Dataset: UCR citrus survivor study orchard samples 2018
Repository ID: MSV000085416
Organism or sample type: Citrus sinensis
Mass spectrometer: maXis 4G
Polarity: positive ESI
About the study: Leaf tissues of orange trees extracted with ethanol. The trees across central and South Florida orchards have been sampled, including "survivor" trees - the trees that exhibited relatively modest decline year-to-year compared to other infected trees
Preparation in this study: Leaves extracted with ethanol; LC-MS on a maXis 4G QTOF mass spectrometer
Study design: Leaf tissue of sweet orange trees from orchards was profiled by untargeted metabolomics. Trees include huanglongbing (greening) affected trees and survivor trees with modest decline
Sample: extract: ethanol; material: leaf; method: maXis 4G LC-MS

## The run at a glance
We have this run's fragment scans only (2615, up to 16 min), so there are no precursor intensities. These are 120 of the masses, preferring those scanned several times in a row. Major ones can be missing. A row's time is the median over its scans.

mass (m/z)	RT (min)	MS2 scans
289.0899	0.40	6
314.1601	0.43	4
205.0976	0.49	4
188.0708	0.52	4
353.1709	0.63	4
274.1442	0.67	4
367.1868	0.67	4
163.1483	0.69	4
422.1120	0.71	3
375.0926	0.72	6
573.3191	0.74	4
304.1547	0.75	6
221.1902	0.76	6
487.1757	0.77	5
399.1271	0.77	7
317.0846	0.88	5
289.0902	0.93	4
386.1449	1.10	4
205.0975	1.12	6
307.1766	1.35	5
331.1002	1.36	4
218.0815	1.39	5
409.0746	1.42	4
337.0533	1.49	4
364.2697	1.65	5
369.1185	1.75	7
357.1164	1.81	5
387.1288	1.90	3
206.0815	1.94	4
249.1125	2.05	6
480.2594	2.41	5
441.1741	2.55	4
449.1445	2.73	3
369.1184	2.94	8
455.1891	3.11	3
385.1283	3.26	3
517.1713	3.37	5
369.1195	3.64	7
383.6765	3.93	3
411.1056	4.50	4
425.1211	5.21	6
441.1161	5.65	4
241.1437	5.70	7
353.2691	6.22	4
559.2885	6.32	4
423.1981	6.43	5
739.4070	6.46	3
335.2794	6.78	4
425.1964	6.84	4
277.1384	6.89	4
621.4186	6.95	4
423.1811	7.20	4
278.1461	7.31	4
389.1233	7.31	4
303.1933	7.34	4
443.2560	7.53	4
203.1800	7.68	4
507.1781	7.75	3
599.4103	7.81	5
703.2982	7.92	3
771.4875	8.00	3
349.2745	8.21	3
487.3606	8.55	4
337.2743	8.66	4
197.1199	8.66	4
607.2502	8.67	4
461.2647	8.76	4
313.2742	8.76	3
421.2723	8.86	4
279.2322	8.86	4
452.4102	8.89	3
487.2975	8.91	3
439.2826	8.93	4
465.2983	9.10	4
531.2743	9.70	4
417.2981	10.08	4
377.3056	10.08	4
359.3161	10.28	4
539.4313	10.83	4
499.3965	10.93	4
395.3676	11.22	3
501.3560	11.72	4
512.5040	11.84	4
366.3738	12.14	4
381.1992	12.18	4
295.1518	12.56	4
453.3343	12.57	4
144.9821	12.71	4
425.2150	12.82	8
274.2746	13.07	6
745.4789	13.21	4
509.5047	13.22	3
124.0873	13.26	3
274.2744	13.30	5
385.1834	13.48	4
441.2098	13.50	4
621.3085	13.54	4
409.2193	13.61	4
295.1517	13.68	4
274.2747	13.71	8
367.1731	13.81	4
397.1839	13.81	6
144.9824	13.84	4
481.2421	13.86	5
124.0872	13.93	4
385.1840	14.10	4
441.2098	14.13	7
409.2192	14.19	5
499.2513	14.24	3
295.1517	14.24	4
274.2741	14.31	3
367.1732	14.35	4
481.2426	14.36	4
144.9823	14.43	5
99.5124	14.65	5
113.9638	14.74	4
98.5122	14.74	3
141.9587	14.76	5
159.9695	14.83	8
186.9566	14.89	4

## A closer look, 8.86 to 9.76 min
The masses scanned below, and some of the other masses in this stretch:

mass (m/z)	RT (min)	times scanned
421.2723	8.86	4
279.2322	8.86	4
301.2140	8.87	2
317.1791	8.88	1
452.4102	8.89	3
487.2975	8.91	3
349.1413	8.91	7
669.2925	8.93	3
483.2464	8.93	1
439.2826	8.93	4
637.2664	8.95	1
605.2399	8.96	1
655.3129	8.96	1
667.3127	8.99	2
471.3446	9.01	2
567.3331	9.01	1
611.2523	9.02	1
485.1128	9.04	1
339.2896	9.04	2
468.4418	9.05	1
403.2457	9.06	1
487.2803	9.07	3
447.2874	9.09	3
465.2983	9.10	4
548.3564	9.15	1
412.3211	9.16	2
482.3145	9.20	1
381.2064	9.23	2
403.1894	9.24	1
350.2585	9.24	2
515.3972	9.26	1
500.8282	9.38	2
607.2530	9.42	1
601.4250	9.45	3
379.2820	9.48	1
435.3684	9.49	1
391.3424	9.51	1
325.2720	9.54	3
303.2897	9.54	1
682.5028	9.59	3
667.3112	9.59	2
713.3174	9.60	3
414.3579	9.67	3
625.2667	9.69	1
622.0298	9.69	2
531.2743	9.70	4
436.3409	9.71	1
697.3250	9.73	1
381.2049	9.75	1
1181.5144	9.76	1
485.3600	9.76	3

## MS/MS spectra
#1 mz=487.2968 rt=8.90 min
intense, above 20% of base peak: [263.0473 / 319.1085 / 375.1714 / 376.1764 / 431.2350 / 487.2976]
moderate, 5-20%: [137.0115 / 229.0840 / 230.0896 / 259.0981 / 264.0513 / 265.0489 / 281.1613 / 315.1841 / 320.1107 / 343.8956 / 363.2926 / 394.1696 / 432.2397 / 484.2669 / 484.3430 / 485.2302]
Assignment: Ion formula probably C29H44O4P+. This scan alone may not settle the call.
Peak assignments:
- 263.0473: C13H12O4P+
- 319.1085: C17H20O4P+
- 375.1714: C21H28O4P+
- 431.2350: C25H36O4P+ (loss of C4H8)
- 487.2976: C29H44O4P+ precursor
Ranked candidates for C29H43O4P [M+H]+:
- CC(C)(C)c1cc2c(c(C(C)(C)C)c1)OP(=O)(O)Oc1c(cc(C(C)(C)C)cc1C(C)(C)C)C2: 0.34
- other: 0.66

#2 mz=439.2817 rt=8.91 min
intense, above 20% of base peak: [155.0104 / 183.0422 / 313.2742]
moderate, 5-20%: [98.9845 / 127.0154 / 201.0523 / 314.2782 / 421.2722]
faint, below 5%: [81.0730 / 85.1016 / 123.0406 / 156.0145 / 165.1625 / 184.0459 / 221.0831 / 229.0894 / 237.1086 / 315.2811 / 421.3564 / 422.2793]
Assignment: [M+H]+ of C21H43O7P; a weak lead is CCCCCCCCCCCCCCCC(=O)OCC(O)COP(=O)(O)OCC or something close to it. Class: Glycerophospholipids.
Peak assignments:
- 98.9845: H4O4P+
- 127.0154: C2H8O4P+
- 155.0104: C3H8O5P+
- 183.0422: C5H12O5P+
- 201.0523: C5H14O6P+
- 313.2742: C19H37O3+
- 421.2722: C21H42O6P+ (loss of H2O)

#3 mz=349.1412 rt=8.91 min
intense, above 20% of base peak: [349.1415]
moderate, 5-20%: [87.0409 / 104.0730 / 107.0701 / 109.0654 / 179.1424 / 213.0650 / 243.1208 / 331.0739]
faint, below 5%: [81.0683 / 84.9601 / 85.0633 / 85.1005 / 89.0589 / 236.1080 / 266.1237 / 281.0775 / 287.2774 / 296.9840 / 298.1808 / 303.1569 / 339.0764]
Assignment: Mass differences fit C5H8 to 281.0775. Low-mass fragments fit 109.0654 C7H9O+, 107.0701 C4H11O3+.

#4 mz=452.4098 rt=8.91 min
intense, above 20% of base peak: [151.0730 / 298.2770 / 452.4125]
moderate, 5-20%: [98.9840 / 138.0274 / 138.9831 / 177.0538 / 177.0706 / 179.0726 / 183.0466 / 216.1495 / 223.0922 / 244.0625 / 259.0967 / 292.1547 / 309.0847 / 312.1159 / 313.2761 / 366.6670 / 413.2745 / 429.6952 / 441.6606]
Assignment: Ion formula probably C28H54NO3+. This scan alone may not settle the call.

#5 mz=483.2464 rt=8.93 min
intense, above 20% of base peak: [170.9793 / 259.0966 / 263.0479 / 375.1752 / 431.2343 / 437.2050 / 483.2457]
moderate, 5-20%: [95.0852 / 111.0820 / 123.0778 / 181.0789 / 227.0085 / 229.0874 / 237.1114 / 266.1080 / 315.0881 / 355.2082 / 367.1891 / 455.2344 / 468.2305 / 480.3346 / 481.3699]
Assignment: Mass differences fit C2H6O to 437.2050. Low-mass fragments fit 95.0852 C7H11+.

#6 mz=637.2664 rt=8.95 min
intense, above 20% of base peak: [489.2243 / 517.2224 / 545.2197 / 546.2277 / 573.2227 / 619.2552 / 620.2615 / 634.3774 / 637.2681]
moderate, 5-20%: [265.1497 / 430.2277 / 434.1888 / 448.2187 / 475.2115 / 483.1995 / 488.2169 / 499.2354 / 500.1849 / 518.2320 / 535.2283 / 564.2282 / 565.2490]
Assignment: Ion formula probably C36H37N4O7+. This scan alone may not settle the call.
Peak assignments:
- 265.1497: C9H21N4O5+
- 430.2277: C30H28N3+
- 434.1888: C33H24N+
- 483.1995: C25H29N3O7+•
- 488.2169: C28H30N3O5+
- 489.2243: C28H31N3O5+•
- 500.1849: C33H26NO4+
- 518.2320: C34H32NO4+
- 546.2277: C35H32NO5+ (loss of CH5N3O2)
- 619.2552: C36H35N4O6+ (loss of H2O)
- 620.2615: C36H36N4O6+•
- 637.2681: C36H37N4O7+ precursor

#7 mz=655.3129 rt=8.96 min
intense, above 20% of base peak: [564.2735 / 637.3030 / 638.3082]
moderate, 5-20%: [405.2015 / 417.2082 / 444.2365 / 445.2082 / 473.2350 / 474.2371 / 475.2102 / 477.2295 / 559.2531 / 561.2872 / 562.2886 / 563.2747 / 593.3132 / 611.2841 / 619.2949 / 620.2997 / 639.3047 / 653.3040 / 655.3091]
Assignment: Ion C37H43N4O7+, likely [M+H]+ of C37H42N4O7; structure open.
Peak assignments:
- 405.2015: C21H29N2O6+
- 417.2082: C28H25N4+
- 445.2082: C22H29N4O6+
- 474.2371: C28H32N3O4+
- 477.2295: C30H29N4O2+
- 559.2531: C31H35N4O6+ (loss of C6H8O)
- 561.2872: C35H37N4O3+ (loss of C2H6O4)
- 563.2747: C32H39N2O7+ (loss of C5H4N2)
- 564.2735: C36H38NO5+ (loss of CH5N3O2)
- 593.3132: C36H41N4O4+ (loss of CH2O3)
- 637.3030: C37H41N4O6+ (loss of H2O)
- 638.3082: C37H42N4O6+•

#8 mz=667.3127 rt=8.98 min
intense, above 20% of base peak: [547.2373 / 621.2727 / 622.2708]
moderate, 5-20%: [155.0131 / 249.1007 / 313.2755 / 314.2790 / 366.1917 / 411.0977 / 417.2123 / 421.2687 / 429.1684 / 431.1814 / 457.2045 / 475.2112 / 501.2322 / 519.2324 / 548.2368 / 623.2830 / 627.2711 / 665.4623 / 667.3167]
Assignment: Ion formula probably C38H43N4O7+. This scan alone may not settle the call.

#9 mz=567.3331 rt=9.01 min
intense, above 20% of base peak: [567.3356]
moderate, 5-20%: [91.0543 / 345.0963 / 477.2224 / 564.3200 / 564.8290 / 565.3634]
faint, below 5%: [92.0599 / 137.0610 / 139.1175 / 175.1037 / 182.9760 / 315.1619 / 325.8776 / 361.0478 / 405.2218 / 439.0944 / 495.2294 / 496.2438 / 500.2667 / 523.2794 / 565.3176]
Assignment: Low-mass fragments fit 91.0543 C7H7+. Possible markers: 91.0543 (benzyl or tropylium).

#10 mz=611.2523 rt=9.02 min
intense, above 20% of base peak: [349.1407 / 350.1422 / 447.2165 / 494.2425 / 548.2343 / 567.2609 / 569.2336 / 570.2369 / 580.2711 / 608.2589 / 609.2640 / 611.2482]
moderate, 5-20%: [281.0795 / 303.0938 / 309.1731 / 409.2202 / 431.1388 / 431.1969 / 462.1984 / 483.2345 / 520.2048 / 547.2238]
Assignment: Mass differences fit CO2 to 567.2609.

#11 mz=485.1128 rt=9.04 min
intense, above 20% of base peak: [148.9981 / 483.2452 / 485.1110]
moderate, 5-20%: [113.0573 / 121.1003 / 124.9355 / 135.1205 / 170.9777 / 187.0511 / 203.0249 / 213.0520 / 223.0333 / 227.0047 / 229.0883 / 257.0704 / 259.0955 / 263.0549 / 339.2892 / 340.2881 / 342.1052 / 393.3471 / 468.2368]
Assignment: Ion formula probably C23H21F3N2NaO3S+. This ion alone may not settle the call.
Peak assignments:
- 121.1003: C9H13+
- 263.0549: C11H13F2O3S+
- 485.1110: C23H21F3N2NaO3S+ precursor

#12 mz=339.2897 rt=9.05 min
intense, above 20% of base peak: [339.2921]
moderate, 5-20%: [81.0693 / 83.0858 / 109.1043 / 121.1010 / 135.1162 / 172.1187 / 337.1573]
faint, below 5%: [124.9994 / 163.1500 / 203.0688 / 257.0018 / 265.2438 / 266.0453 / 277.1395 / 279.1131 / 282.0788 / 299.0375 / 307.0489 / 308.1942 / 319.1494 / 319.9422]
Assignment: Low-mass fragments fit 135.1162 C10H15+, 121.1010 C9H13+, 83.0858 C6H11+, 81.0693 C6H9+.

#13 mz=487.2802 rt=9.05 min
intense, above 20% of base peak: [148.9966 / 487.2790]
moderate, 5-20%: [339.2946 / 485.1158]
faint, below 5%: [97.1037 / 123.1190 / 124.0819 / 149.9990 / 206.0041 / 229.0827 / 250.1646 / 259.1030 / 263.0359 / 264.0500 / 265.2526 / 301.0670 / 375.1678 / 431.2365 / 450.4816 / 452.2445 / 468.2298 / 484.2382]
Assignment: Ion C23H45NaO7P+, likely [M+Na]+ of C23H45O7P; structure open. Class: Glycerophospholipids. This scan alone may not settle the call.
Peak assignments:
- 148.9966: C2H7NaO4P+
- 265.2526: C18H33O+
- 487.2790: C23H45NaO7P+ precursor
Ranked candidates for C23H45O7P [M+Na]+:
- CCCCCCCCC=CCCCCCCCC(=O)OCC(O)COP(=O)(O)OCC: 0.37
- CCCCCCCCC=CCCCCCCCC(=O)OCC(O)COP(=O)(OC)OC: 0.20
- other: 0.43

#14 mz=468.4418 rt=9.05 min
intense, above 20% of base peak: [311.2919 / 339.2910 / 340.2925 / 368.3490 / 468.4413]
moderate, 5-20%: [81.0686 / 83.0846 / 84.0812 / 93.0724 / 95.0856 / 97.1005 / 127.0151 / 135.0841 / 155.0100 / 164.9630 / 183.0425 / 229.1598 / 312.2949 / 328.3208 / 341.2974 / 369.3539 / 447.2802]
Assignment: Ion formula probably C29H58NO3+.

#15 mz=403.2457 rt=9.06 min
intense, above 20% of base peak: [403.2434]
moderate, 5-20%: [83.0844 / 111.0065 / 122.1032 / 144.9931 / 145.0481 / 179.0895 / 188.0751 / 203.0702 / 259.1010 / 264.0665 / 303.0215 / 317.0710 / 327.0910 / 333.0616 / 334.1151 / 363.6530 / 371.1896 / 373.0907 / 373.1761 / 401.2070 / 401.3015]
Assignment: Ion formula probably C22H36NaO5+. This ion alone may not settle the call.

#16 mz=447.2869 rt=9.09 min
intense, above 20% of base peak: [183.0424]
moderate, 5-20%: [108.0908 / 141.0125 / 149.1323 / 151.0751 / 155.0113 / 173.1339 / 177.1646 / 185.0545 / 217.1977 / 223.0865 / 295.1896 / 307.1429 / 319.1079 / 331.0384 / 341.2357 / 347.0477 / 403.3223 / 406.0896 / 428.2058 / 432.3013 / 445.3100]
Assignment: Ion formula probably C23H44O6P+. This ion alone may not settle the call.
Peak assignments:
- 149.1323: C11H17+
- 151.0751: C9H11O2+
- 155.0113: C3H8O5P+
- 177.1646: C13H21+
- 183.0424: C5H12O5P+

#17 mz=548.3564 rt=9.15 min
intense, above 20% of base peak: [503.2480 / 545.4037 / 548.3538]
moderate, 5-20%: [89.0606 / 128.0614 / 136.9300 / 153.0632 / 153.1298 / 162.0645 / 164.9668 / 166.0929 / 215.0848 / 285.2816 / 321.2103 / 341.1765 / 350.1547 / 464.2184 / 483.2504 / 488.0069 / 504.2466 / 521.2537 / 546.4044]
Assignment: No confident match or formula.

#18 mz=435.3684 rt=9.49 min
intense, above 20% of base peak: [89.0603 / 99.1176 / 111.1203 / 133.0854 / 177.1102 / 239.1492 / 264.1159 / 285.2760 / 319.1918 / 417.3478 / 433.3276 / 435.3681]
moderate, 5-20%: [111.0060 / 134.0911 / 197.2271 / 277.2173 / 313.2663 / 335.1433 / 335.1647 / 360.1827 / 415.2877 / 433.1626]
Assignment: Ion C24H51O6+, likely [M+H]+ of C24H50O6; structure open. Some main peaks are unassigned, so the spectrum may be mixed.

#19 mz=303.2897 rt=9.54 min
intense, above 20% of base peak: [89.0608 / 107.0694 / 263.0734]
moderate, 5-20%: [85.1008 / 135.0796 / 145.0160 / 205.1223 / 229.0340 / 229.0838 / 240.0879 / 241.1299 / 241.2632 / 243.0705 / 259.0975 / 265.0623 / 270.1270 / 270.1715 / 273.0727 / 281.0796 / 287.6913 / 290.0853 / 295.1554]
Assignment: Ion formula probably C18H39O3+. This scan alone may not settle the call.

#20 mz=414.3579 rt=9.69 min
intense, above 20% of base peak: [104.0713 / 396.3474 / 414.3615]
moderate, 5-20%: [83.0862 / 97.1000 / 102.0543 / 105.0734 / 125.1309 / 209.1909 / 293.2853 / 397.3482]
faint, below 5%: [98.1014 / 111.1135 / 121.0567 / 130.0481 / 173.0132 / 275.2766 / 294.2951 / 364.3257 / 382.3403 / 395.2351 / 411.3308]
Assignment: Composition C24H48NO4+; not identified further. Class: Carboxylic acids and derivatives.
Peak assignments:
- 83.0862: C6H11+
- 102.0543: C4H8NO2+
- 104.0713: C4H10NO2+
- 209.1909: C14H25O+
- 396.3474: C24H46NO3+ (loss of H2O)
- 414.3615: C24H48NO4+ precursor

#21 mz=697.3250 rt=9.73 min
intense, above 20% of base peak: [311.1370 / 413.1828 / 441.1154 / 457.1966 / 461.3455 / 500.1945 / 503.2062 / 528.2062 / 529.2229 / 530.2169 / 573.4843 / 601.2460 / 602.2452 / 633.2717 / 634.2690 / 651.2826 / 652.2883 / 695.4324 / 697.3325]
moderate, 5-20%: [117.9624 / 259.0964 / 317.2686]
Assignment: Mass differences fit C2H6O to 651.2826.

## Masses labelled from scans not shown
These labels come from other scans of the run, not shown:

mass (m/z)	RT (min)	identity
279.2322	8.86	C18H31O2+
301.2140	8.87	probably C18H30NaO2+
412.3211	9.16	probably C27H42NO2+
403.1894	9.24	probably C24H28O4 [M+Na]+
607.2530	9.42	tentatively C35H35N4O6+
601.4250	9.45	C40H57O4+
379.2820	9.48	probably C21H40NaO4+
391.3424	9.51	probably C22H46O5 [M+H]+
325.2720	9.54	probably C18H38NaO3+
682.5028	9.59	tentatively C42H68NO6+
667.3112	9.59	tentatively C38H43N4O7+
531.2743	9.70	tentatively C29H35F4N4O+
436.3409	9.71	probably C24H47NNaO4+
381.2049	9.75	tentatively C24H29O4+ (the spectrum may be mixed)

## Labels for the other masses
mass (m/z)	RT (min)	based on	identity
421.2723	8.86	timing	probably [M+H-H2O]+ of the molecule that gives 439.2826 (tentatively CCCCCCCCCCCCCCCC(=O)OCC(O)COP(=O)(O)OCC or an isomer)
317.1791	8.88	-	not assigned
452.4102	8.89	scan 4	tentatively C28H54NO3+
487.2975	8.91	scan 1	tentatively C29H44O4P+
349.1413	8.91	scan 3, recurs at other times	not assigned (perhaps background, or a peak's tail)
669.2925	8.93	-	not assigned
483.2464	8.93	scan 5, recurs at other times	not assigned (perhaps background, or a peak's tail)
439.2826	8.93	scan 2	tentatively CCCCCCCCCCCCCCCC(=O)OCC(O)COP(=O)(O)OCC or an isomer, C21H43O7P [M+H]+
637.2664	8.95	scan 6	tentatively C36H37N4O7+
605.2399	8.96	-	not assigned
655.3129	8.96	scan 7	probably C37H42N4O7 [M+H]+
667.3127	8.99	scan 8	tentatively C38H43N4O7+
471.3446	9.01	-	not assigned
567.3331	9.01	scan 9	not assigned
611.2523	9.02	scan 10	not assigned
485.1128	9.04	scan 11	tentatively C23H21F3N2NaO3S+
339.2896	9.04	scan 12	not assigned
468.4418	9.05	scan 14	tentatively C29H58NO3+
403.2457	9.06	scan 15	tentatively C22H36NaO5+
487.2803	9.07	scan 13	probably C23H45O7P [M+Na]+
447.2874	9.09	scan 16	tentatively C23H44O6P+
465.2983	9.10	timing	probably [M+H]+ of the molecule that gives 487.2803 (C23H45O7P)
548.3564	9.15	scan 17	not assigned
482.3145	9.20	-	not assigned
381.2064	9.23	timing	probably [M+H]+ of the molecule that gives 403.1894 (C24H28O4)
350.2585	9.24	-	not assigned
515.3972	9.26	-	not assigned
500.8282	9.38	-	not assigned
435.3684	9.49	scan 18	probably C24H50O6 [M+H]+ (the spectrum may be mixed)
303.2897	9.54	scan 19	tentatively C18H39O3+
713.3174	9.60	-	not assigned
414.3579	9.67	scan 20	C24H48NO4+
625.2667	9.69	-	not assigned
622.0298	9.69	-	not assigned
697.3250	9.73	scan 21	not assigned
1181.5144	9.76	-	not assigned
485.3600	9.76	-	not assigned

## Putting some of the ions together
- At 8.93 min, 2 masses probably come from one molecule, tentatively CCCCCCCCCCCCCCCC(=O)OCC(O)COP(=O)(O)OCC or an isomer (C21H43O7P): 439.2826 [M+H]+ and 421.2723 [M+H-H2O]+.
- At 9.07 min, 2 masses probably come from one molecule, C23H45O7P: 487.2803 [M+Na]+ and 465.2983 [M+H]+.
- At 9.24 min, 2 masses probably come from one molecule, C24H28O4: 403.1894 [M+Na]+ and 381.2064 [M+H]+.